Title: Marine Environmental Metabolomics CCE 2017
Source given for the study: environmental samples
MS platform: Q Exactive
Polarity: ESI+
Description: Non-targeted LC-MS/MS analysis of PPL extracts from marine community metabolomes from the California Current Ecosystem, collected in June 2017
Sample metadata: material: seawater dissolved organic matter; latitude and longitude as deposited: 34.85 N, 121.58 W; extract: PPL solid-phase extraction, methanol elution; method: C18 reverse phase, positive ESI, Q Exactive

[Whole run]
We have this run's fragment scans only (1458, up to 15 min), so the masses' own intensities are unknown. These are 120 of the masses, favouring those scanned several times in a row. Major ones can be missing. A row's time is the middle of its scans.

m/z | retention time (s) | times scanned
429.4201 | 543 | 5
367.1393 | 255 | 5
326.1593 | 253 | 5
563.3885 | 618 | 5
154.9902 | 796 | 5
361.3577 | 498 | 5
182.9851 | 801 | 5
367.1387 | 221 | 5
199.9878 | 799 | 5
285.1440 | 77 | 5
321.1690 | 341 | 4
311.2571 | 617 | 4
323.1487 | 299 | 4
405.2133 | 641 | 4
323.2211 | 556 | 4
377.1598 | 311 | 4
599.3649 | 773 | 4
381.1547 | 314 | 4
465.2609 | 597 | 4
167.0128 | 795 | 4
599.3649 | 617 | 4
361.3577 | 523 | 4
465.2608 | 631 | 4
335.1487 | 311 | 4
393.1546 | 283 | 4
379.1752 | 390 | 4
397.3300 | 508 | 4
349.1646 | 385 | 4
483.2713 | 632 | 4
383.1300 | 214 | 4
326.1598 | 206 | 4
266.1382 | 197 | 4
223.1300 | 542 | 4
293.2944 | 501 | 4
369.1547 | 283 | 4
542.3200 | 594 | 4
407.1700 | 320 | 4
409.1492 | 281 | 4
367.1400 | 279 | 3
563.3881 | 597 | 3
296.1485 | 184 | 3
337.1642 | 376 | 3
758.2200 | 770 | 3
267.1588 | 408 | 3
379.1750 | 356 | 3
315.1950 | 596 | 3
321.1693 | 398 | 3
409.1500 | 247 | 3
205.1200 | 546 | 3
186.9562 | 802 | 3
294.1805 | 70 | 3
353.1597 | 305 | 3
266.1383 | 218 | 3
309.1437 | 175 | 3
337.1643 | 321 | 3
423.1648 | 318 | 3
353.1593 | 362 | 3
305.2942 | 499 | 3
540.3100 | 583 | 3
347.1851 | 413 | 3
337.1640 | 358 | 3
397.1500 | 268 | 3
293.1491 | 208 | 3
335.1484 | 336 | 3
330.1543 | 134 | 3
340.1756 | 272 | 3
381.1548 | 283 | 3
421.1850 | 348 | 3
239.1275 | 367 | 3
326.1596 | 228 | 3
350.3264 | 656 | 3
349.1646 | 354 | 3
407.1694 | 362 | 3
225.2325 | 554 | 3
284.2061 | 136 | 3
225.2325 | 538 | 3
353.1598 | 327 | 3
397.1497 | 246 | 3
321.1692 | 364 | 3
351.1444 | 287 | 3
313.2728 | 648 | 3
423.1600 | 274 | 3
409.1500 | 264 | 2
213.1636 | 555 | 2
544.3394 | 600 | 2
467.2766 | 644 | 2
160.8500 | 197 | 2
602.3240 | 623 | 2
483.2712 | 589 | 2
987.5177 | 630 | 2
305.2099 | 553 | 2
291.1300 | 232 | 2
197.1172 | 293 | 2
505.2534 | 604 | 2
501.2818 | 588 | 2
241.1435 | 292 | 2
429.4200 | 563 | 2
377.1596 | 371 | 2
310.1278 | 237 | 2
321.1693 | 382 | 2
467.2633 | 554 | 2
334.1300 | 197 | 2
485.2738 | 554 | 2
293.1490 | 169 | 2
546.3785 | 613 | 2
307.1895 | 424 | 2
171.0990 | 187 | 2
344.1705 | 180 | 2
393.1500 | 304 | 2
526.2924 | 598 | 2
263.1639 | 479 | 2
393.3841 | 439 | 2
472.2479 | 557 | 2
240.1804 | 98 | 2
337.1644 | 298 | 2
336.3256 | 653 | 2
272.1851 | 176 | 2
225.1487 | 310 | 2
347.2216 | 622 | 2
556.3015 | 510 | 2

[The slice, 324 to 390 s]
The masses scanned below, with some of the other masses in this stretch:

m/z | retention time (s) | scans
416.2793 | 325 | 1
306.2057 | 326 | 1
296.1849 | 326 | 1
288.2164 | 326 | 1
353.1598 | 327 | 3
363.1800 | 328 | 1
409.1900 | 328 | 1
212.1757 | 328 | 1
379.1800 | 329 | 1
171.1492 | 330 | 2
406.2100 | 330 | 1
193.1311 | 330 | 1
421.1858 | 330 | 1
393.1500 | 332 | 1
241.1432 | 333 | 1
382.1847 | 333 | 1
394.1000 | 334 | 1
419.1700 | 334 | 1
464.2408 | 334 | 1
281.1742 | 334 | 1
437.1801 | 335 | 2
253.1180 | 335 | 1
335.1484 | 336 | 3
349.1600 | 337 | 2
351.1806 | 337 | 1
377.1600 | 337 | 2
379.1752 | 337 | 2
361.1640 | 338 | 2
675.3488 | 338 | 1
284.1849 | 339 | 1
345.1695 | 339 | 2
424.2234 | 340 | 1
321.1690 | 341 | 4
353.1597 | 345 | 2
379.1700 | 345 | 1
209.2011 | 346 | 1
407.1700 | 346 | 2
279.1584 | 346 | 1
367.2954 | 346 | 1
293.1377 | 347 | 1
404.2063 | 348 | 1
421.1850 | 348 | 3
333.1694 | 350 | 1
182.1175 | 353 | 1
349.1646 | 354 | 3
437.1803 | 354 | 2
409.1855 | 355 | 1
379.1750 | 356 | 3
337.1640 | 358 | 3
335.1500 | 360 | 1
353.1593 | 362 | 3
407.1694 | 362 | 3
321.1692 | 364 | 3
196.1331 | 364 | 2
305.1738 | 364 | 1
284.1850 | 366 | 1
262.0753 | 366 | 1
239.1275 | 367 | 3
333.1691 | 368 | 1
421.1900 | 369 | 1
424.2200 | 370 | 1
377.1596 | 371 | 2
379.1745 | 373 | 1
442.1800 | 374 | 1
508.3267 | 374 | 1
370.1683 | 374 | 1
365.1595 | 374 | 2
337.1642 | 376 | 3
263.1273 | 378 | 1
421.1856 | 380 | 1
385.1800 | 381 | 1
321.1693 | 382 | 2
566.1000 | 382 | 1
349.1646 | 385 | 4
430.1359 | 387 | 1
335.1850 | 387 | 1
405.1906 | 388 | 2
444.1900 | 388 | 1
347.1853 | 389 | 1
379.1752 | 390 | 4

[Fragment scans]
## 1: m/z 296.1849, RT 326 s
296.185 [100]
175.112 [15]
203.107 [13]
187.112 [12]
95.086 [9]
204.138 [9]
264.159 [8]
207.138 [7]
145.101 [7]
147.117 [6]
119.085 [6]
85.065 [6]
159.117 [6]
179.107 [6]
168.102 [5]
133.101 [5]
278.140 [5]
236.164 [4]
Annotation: Mass differences fit CH4O to 264.159, C2H4O2 to 236.164. Tentative formulas, best first: C16H26NO4+ 0.86. Under C16H26NO4+: assigned ions: 264.159 C15H22NO3+, 236.164 C14H22NO2+, 207.138 C13H19O2+, 204.138 C13H18NO+, 203.107 C13H15O2+, 187.112 C13H15O+, 179.107 C11H15O2+, 175.112 C12H15O+, 168.102 C9H14NO2+, 159.117 C12H15+, 147.117 C11H15+, 119.085 C9H11+, 95.086 C7H11+, 85.065 C5H9O+.

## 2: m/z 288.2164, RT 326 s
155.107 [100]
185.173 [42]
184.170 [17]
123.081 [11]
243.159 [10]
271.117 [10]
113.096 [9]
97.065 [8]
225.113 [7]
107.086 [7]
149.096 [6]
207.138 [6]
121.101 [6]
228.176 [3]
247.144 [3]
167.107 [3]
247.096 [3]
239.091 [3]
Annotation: Ion formula probably C15H30NO4+. Confidence 0.61.
Assigned peaks: 97.065 C6H9O+ (loss of C9H21NO3); 107.086 C8H11+; 113.096 C7H13O+ (loss of C8H17NO3); 123.081 C8H11O+; 149.096 C10H13O+; 155.107 C9H15O2+ (loss of C6H15NO2); 184.170 C11H22NO+ (loss of C4H8O3); 207.138 C13H19O2+; 243.159 C13H23O4+ (loss of C2H7N)

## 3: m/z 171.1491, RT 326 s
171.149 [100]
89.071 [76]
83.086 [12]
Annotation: Ion C9H19N2O+, likely [M+H]+ of C9H18N2O; structure open. Confidence 0.93.
Candidates for C9H18N2O [M+H]+, with the chance of each: 2-amino-N-cyclohexylpropanamide, CC(N)C(=O)NC1CCCCC1, p=0.08; 2-(methylamino)-N-(1-methylcyclopentyl)acetamide, CNCC(=O)NC1(C)CCCC1, p=0.04; 1-Cyclohexyl-3-ethylurea, CCNC(=O)NC1CCCCC1, p=0.04; not listed, p=0.84
Assigned peaks: 83.086 C6H11+ (loss of C3H8N2O); 89.071 C3H9N2O+ (loss of C6H10); 171.149 precursor

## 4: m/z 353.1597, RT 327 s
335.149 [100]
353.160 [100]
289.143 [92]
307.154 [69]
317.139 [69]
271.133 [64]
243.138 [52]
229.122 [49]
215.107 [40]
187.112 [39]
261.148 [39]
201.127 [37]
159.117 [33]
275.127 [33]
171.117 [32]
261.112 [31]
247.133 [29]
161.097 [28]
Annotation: Ion C18H25O7+, likely [M+H]+ of C18H24O7; structure open. Confidence 0.87.
Assigned peaks: 159.117 C12H15+ (loss of C6H10O7); 161.097 C11H13O+ (loss of C7H12O6); 171.117 C13H15+ (loss of C5H10O7); 187.112 C13H15O+ (loss of C5H10O6); 201.127 C14H17O+ (loss of C4H8O6); 215.107 C14H15O2+ (loss of C4H10O5); 229.122 C15H17O2+ (loss of C3H8O5); 243.138 C16H19O2+ (loss of C2H6O5); 247.133 C15H19O3+ (loss of C3H6O4); 261.112 C15H17O4+ (loss of C3H8O3); 261.148 C16H21O3+ (loss of C2H4O4); 271.133 C17H19O3+; 275.127 C16H19O4+ (loss of C2H6O3); 289.143 C17H21O4+ (loss of CH2O2 + H2O); 307.154 C17H23O5+ (loss of CH2O2); 317.139 C18H21O5+ (loss of 2 H2O); 335.149 C18H23O6+ (loss of H2O); 353.160 precursor

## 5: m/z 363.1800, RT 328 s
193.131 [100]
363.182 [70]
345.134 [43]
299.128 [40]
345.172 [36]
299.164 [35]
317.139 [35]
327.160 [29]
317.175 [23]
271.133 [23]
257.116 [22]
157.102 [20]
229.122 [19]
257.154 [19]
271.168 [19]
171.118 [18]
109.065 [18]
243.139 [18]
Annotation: Ion C20H27O6+, likely [M+H]+ of C20H26O6; structure open. Confidence 0.77.
Assigned peaks: 109.065 C7H9O+; 157.102 C12H13+; 171.118 C13H15+ (loss of C7H12O6); 229.122 C15H17O2+ (loss of C5H10O4); 243.139 C16H19O2+ (loss of C4H8O4); 257.154 C17H21O2+ (loss of C3H6O4); 271.133 C17H19O3+ (loss of C3H8O3); 299.128 C18H19O4+; 299.164 C19H23O3+ (loss of CH2O2 + H2O); 317.139 C18H21O5+ (loss of C2H6O); 317.175 C19H25O4+ (loss of CH2O2); 327.160 C20H23O4+ (loss of 2 H2O); 363.182 precursor

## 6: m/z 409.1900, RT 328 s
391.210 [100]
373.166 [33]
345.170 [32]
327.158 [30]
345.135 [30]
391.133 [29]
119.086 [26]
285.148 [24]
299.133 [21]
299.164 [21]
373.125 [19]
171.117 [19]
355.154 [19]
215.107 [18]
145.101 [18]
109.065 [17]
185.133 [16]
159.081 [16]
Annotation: Probably not a sample metabolite as such: calcium adduct ion, CaC17H36NO5Cl+. A better scan would help confirm this. Confidence 0.68.

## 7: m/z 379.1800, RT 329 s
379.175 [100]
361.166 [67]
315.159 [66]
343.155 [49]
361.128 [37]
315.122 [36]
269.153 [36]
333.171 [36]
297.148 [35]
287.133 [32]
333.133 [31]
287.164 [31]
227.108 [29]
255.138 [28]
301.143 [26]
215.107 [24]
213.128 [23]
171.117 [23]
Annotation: By mass alone: 171.117 C13H15+.

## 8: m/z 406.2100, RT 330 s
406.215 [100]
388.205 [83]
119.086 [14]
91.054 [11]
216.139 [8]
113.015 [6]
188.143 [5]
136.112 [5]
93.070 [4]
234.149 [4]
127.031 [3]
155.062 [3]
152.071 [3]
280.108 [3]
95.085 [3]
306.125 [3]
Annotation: By mass alone: 136.112 C9H14N+, 119.086 C9H11+, 91.054 C7H7+.

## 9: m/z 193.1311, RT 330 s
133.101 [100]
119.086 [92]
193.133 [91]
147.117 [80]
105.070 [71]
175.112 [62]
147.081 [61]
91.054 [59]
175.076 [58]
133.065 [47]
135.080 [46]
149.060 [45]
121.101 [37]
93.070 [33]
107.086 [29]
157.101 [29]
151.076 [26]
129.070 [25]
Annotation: Comes out with scan 3, and the two masses fit one molecule, C9H18N2O, as [M+H]+ there and [M+Na]+ here. From this scan alone: Not annotated.

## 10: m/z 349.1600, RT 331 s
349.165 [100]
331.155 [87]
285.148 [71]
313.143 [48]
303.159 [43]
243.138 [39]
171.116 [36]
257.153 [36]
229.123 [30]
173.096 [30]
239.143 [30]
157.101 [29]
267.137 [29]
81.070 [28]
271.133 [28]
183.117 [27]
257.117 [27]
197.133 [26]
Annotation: By mass alone: 171.116 C13H15+, 157.101 C12H13+, 81.070 C6H9+.

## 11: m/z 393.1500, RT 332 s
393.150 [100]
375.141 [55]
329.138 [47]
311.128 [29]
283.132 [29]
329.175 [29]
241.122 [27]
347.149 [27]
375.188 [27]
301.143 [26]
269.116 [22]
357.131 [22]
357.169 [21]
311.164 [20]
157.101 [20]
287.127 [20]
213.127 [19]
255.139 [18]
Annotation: Probably not a sample metabolite as such: calcium adduct ion, CaC15H31NO6S+. Confidence 0.52.

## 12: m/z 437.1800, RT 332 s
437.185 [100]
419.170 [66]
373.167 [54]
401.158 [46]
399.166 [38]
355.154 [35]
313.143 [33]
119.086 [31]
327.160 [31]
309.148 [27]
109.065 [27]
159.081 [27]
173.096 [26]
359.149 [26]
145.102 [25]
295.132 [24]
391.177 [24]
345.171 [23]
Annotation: Mass differences fit H2O to 419.170, 2 H2O to 401.158. By mass alone: 119.086 C9H11+, 109.065 C7H9O+.

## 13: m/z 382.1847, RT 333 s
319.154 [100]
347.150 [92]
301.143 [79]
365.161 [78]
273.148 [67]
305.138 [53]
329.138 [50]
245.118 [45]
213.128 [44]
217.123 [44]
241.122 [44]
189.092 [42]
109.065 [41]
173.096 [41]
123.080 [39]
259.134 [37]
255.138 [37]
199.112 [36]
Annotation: Ion formula probably C19H28NO7+. Confidence 0.83.
Assigned peaks: 109.065 C7H9O+; 123.080 C8H11O+; 173.096 C12H13O+; 189.092 C12H13O2+ (loss of C7H15NO5); 199.112 C14H15O+ (loss of C5H13NO6); 217.123 C14H17O2+ (loss of C5H11NO5); 241.122 C16H17O2+; 245.118 C15H17O3+ (loss of C4H11NO4); 255.138 C17H19O2+; 259.134 C16H19O3+ (loss of C3H9NO4); 273.148 C17H21O3+ (loss of C2H7NO4); 301.143 C18H21O4+; 305.138 C17H21O5+ (loss of C2H7NO2); 319.154 C18H23O5+ (loss of CH5NO2); 329.138 C19H21O5+ (loss of 2 H2O + NH3); 347.150 C19H23O6+ (loss of H2O + NH3); 365.161 C19H25O7+ (loss of NH3)

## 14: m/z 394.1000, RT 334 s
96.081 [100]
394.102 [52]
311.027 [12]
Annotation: By mass alone: 96.081 C6H10N+. Tentative formulas, best first: C13H21N3O9P+ 0.19.

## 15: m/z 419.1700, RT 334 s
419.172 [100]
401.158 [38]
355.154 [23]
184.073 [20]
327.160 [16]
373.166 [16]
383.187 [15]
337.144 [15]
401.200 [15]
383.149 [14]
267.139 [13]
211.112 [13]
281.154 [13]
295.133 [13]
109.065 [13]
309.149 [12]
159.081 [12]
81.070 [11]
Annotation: Mass differences fit 2 H2O to 383.149, CH2O2 to 373.166, CH2O2 + H2O to 355.154. By mass alone: 109.065 C7H9O+, 81.070 C6H9+.

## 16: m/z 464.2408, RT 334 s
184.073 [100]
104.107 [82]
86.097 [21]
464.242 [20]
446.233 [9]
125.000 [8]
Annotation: By mass alone: 104.107 C5H14NO+, 86.097 C5H12N+.

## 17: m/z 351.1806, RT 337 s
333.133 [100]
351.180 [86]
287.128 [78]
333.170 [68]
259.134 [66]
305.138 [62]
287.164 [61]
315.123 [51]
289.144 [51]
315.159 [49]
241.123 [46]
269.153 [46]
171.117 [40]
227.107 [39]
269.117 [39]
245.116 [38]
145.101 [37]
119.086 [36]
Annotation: Ion C19H27O6+, likely [M+H]+ of C19H26O6; structure open. Confidence 0.88.
Assigned peaks: 119.086 C9H11+; 171.117 C13H15+ (loss of C6H12O6); 241.123 C16H17O2+; 245.116 C15H17O3+ (loss of C4H10O3); 259.134 C16H19O3+ (loss of C3H8O3); 269.117 C17H17O3+; 269.153 C18H21O2+; 287.128 C17H19O4+; 287.164 C18H23O3+ (loss of CH2O2 + H2O); 289.144 C17H21O4+ (loss of C2H6O2); 305.138 C17H21O5+ (loss of C2H6O); 315.159 C19H23O4+ (loss of 2 H2O); 333.170 C19H25O5+ (loss of H2O); 351.180 precursor

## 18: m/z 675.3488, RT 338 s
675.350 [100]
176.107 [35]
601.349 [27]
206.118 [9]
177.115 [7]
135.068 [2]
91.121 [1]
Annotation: Mass differences fit C2H2O3 to 601.349. Tentative formulas, best first: C35H51N2O11+ 0.21.

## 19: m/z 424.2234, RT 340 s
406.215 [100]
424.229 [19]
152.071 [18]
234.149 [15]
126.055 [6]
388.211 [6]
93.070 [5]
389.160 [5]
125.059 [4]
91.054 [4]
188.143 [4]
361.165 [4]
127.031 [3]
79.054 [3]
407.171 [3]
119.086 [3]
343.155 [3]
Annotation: By mass alone: 152.071 C8H10NO2+, 126.055 C6H8NO2+. Tentative formulas, best first: C22H35NO5P+ 0.15.

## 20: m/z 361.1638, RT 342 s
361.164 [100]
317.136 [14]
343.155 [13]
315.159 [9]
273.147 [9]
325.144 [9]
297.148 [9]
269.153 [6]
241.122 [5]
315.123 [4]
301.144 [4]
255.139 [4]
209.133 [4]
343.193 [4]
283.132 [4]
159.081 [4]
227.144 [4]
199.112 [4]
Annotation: Ion formula probably C18H26NaO6+. Confidence 0.76.
Assigned peaks: 159.081 C11H11O+; 199.112 C14H15O+; 209.133 C16H17+; 227.144 C16H19O+; 241.122 C16H17O2+; 255.139 C17H19O2+; 269.153 C18H21O2+; 273.147 C15H22NaO3+ (loss of C3H4O3); 283.132 C18H19O3+; 301.144 C18H21O4+; 317.136 C16H22NaO5+ (loss of C2H4O); 361.164 precursor

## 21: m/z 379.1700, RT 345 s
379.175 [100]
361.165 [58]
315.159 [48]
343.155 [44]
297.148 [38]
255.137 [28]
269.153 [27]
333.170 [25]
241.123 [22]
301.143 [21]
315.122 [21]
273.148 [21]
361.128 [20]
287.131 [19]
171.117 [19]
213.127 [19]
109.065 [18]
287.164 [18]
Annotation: Probably not a sample metabolite as such: calcium adduct ion, CaC15H33NO5S+. Confidence 0.60.

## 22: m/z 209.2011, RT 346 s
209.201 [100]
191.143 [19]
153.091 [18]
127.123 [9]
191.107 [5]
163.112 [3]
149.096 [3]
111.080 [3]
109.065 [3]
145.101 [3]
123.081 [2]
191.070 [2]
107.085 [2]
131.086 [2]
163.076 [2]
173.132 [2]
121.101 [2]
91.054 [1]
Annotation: Ion formula probably C13H25N2+. The call may need more than this one scan.

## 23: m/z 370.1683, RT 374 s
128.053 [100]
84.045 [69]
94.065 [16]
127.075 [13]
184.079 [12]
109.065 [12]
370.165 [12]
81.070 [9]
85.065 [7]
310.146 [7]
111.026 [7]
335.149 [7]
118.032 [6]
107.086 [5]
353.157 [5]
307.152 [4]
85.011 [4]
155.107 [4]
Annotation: Ion C18H28NO5S+, likely [M+H]+ of C18H27NO5S; structure open. Confidence 0.82.
Assigned peaks: 81.070 C6H9+; 84.045 C4H6NO+; 85.011 C4H5S+; 85.065 C5H9O+; 94.065 C6H8N+; 107.086 C8H11+; 109.065 C7H9O+; 111.026 C6H7S+; 118.032 C4H8NOS+; 127.075 C7H11O2+; 128.053 C6H10NS+; 184.079 C9H14NOS+ (loss of C9H14O4); 370.165 precursor

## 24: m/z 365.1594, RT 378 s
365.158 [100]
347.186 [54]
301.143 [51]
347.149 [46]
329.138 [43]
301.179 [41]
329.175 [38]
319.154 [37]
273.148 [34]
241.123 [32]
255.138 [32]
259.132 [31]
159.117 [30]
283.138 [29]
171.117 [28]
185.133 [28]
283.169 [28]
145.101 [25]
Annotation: Ion C19H25O7+, likely [M+H]+ of C19H24O7; structure open. Confidence 0.88.
Assigned peaks: 159.117 C12H15+; 171.117 C13H15+ (loss of C6H10O7); 185.133 C14H17+ (loss of C5H8O7); 241.123 C16H17O2+ (loss of C3H8O5); 255.138 C17H19O2+ (loss of C2H6O5); 273.148 C17H21O3+ (loss of C2H4O4); 301.143 C18H21O4+ (loss of CH2O2 + H2O); 319.154 C18H23O5+ (loss of CH2O2); 329.138 C19H21O5+ (loss of 2 H2O); 347.149 C19H23O6+ (loss of H2O); 365.158 precursor

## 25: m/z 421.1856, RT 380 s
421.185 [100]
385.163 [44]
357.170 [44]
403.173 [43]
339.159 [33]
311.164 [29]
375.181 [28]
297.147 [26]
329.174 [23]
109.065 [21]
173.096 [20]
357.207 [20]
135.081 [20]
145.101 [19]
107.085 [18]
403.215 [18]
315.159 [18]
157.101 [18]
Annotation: Ion C22H29O8+, likely [M+H]+ of C22H28O8; structure open. Confidence 0.85.
Candidates for C22H28O8 [M+H]+, with the chance of each: CC1CC12C(=O)C1=C(C(=O)C2O)C2(C)CCCC(C)(CC(=O)O)C2C(O)C1OC=O, p=0.10; not listed, p=0.90
Assigned peaks: 107.085 C8H11+; 109.065 C7H9O+; 135.081 C9H11O+; 157.101 C12H13+; 173.096 C12H13O+; 297.147 C19H21O3+ (loss of C3H8O5); 311.164 C20H23O3+ (loss of C2H6O5); 315.159 C19H23O4+ (loss of C3H6O4); 329.174 C20H25O4+ (loss of C2H4O4); 339.159 C21H23O4+; 357.170 C21H25O5+ (loss of CH2O2 + H2O); 375.181 C21H27O6+ (loss of CH2O2); 385.163 C22H25O6+ (loss of 2 H2O); 421.185 precursor

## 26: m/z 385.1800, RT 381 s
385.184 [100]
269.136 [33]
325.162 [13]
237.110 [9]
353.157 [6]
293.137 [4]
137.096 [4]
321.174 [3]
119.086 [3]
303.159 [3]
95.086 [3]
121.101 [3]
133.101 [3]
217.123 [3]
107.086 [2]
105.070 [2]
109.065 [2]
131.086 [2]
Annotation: By mass alone: 137.096 C9H13O+, 119.086 C9H11+, 109.065 C7H9O+, 107.086 C8H11+, 105.070 C8H9+, 95.086 C7H11+.

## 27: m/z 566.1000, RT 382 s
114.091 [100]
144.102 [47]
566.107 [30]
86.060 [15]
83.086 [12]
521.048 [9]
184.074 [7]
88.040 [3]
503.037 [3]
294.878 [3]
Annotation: By mass alone: 144.102 C7H14NO2+, 114.091 C6H12NO+, 86.060 C4H8NO+, 83.086 C6H11+.

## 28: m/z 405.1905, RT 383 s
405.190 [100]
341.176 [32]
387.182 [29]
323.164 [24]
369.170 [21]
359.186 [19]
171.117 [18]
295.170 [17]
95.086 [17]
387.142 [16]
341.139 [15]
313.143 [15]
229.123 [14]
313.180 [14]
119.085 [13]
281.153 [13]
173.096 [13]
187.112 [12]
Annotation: Ion C22H29O7+, likely [M+H]+ of C22H28O7; structure open. Confidence 0.83.
Assigned peaks: 95.086 C7H11+; 119.085 C9H11+; 171.117 C13H15+; 173.096 C12H13O+; 187.112 C13H15O+; 229.123 C15H17O2+ (loss of C7H12O5); 281.153 C19H21O2+ (loss of C3H8O5); 295.170 C20H23O2+ (loss of C2H6O5); 313.143 C19H21O4+ (loss of C3H8O3); 313.180 C20H25O3+ (loss of C2H4O4); 323.164 C21H23O3+; 341.139 C20H21O5+; 341.176 C21H25O4+ (loss of CH2O2 + H2O); 359.186 C21H27O5+ (loss of CH2O2); 369.170 C22H25O5+ (loss of 2 H2O); 405.190 precursor

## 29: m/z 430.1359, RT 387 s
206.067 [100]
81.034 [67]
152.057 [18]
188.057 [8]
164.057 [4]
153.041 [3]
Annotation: By mass alone: 81.034 C5H5O+.

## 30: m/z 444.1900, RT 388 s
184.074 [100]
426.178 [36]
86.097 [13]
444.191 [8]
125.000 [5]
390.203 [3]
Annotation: By mass alone: 86.097 C5H12N+. Tentative formulas, best first: C19H31N3O7P+ 0.17.

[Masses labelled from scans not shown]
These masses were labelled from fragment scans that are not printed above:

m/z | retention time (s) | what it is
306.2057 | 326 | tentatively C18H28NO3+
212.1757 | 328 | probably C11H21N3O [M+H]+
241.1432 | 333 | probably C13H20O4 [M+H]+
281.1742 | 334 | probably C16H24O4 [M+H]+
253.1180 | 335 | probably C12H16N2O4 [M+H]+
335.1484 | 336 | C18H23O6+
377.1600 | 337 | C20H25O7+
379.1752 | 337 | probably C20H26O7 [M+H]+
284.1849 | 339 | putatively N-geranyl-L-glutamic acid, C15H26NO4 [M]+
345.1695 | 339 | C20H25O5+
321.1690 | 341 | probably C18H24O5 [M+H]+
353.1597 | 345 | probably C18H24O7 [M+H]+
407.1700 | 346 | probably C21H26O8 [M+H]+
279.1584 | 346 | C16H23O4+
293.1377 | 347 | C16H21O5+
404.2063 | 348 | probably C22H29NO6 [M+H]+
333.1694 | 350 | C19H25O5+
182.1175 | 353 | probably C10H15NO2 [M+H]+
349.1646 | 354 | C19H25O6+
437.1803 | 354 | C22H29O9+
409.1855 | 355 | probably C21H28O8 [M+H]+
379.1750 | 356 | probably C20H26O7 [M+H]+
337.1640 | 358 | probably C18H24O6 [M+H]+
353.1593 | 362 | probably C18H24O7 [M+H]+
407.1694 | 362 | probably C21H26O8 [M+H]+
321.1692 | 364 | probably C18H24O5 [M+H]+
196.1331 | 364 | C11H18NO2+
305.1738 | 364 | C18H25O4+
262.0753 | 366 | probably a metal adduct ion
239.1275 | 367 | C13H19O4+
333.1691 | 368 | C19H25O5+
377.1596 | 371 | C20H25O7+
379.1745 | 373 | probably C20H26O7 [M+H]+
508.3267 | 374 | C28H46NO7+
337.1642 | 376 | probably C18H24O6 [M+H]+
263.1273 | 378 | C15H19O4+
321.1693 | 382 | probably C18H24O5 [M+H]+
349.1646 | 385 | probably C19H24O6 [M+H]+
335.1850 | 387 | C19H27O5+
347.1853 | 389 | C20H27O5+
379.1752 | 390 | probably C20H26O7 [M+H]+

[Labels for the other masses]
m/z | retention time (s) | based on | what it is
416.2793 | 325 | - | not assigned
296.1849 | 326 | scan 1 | not assigned
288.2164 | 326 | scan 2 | tentatively C15H30NO4+
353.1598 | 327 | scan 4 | probably C18H24O7 [M+H]+
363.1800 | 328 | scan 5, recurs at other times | probably C20H26O6 [M+H]+ (perhaps background, or a peak's tail)
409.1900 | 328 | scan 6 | probably a calcium adduct ion
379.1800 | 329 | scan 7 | not assigned
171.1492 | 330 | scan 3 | probably C9H18N2O [M+H]+
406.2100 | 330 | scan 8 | not assigned
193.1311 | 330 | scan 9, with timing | probably [M+Na]+ of the molecule that gives 171.1492 (C9H18N2O)
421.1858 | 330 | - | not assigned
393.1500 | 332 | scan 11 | probably a calcium adduct ion
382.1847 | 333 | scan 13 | tentatively C19H28NO7+
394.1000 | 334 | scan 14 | not assigned
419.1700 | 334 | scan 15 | not assigned
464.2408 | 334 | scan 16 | not assigned
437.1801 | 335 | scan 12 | not assigned
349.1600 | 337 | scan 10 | not assigned
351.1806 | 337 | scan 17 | probably C19H26O6 [M+H]+
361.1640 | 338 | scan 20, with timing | tentatively C18H26NaO6+, though it may just be [M+H-H2O]+ of the molecule that gives 379.1752 (C20H26O7)
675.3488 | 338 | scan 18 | not assigned
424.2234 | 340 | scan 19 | not assigned
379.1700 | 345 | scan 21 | probably a calcium adduct ion
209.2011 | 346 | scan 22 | tentatively C13H25N2+
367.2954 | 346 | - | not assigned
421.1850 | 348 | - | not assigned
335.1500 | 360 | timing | probably [M+H-H2O]+ of the molecule that gives 353.1593 (C18H24O7)
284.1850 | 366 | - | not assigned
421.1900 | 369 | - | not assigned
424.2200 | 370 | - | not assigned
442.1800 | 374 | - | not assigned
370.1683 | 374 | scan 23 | probably C18H27NO5S [M+H]+
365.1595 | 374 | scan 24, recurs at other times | probably C19H24O7 [M+H]+ (perhaps background, or a peak's tail)
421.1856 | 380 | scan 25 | probably C22H28O8 [M+H]+
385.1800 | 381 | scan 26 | not assigned
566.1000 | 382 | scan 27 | not assigned
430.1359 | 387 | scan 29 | not assigned
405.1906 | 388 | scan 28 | probably C22H28O7 [M+H]+
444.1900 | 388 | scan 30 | not assigned

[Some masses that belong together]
- At 330 s, 2 masses probably come from one molecule, C9H18N2O: 171.1492 [M+H]+ and 193.1311 [M+Na]+.
- At 362 s, 2 masses probably come from one molecule, C18H24O7: 353.1593 [M+H]+ and 335.1500 [M+H-H2O]+.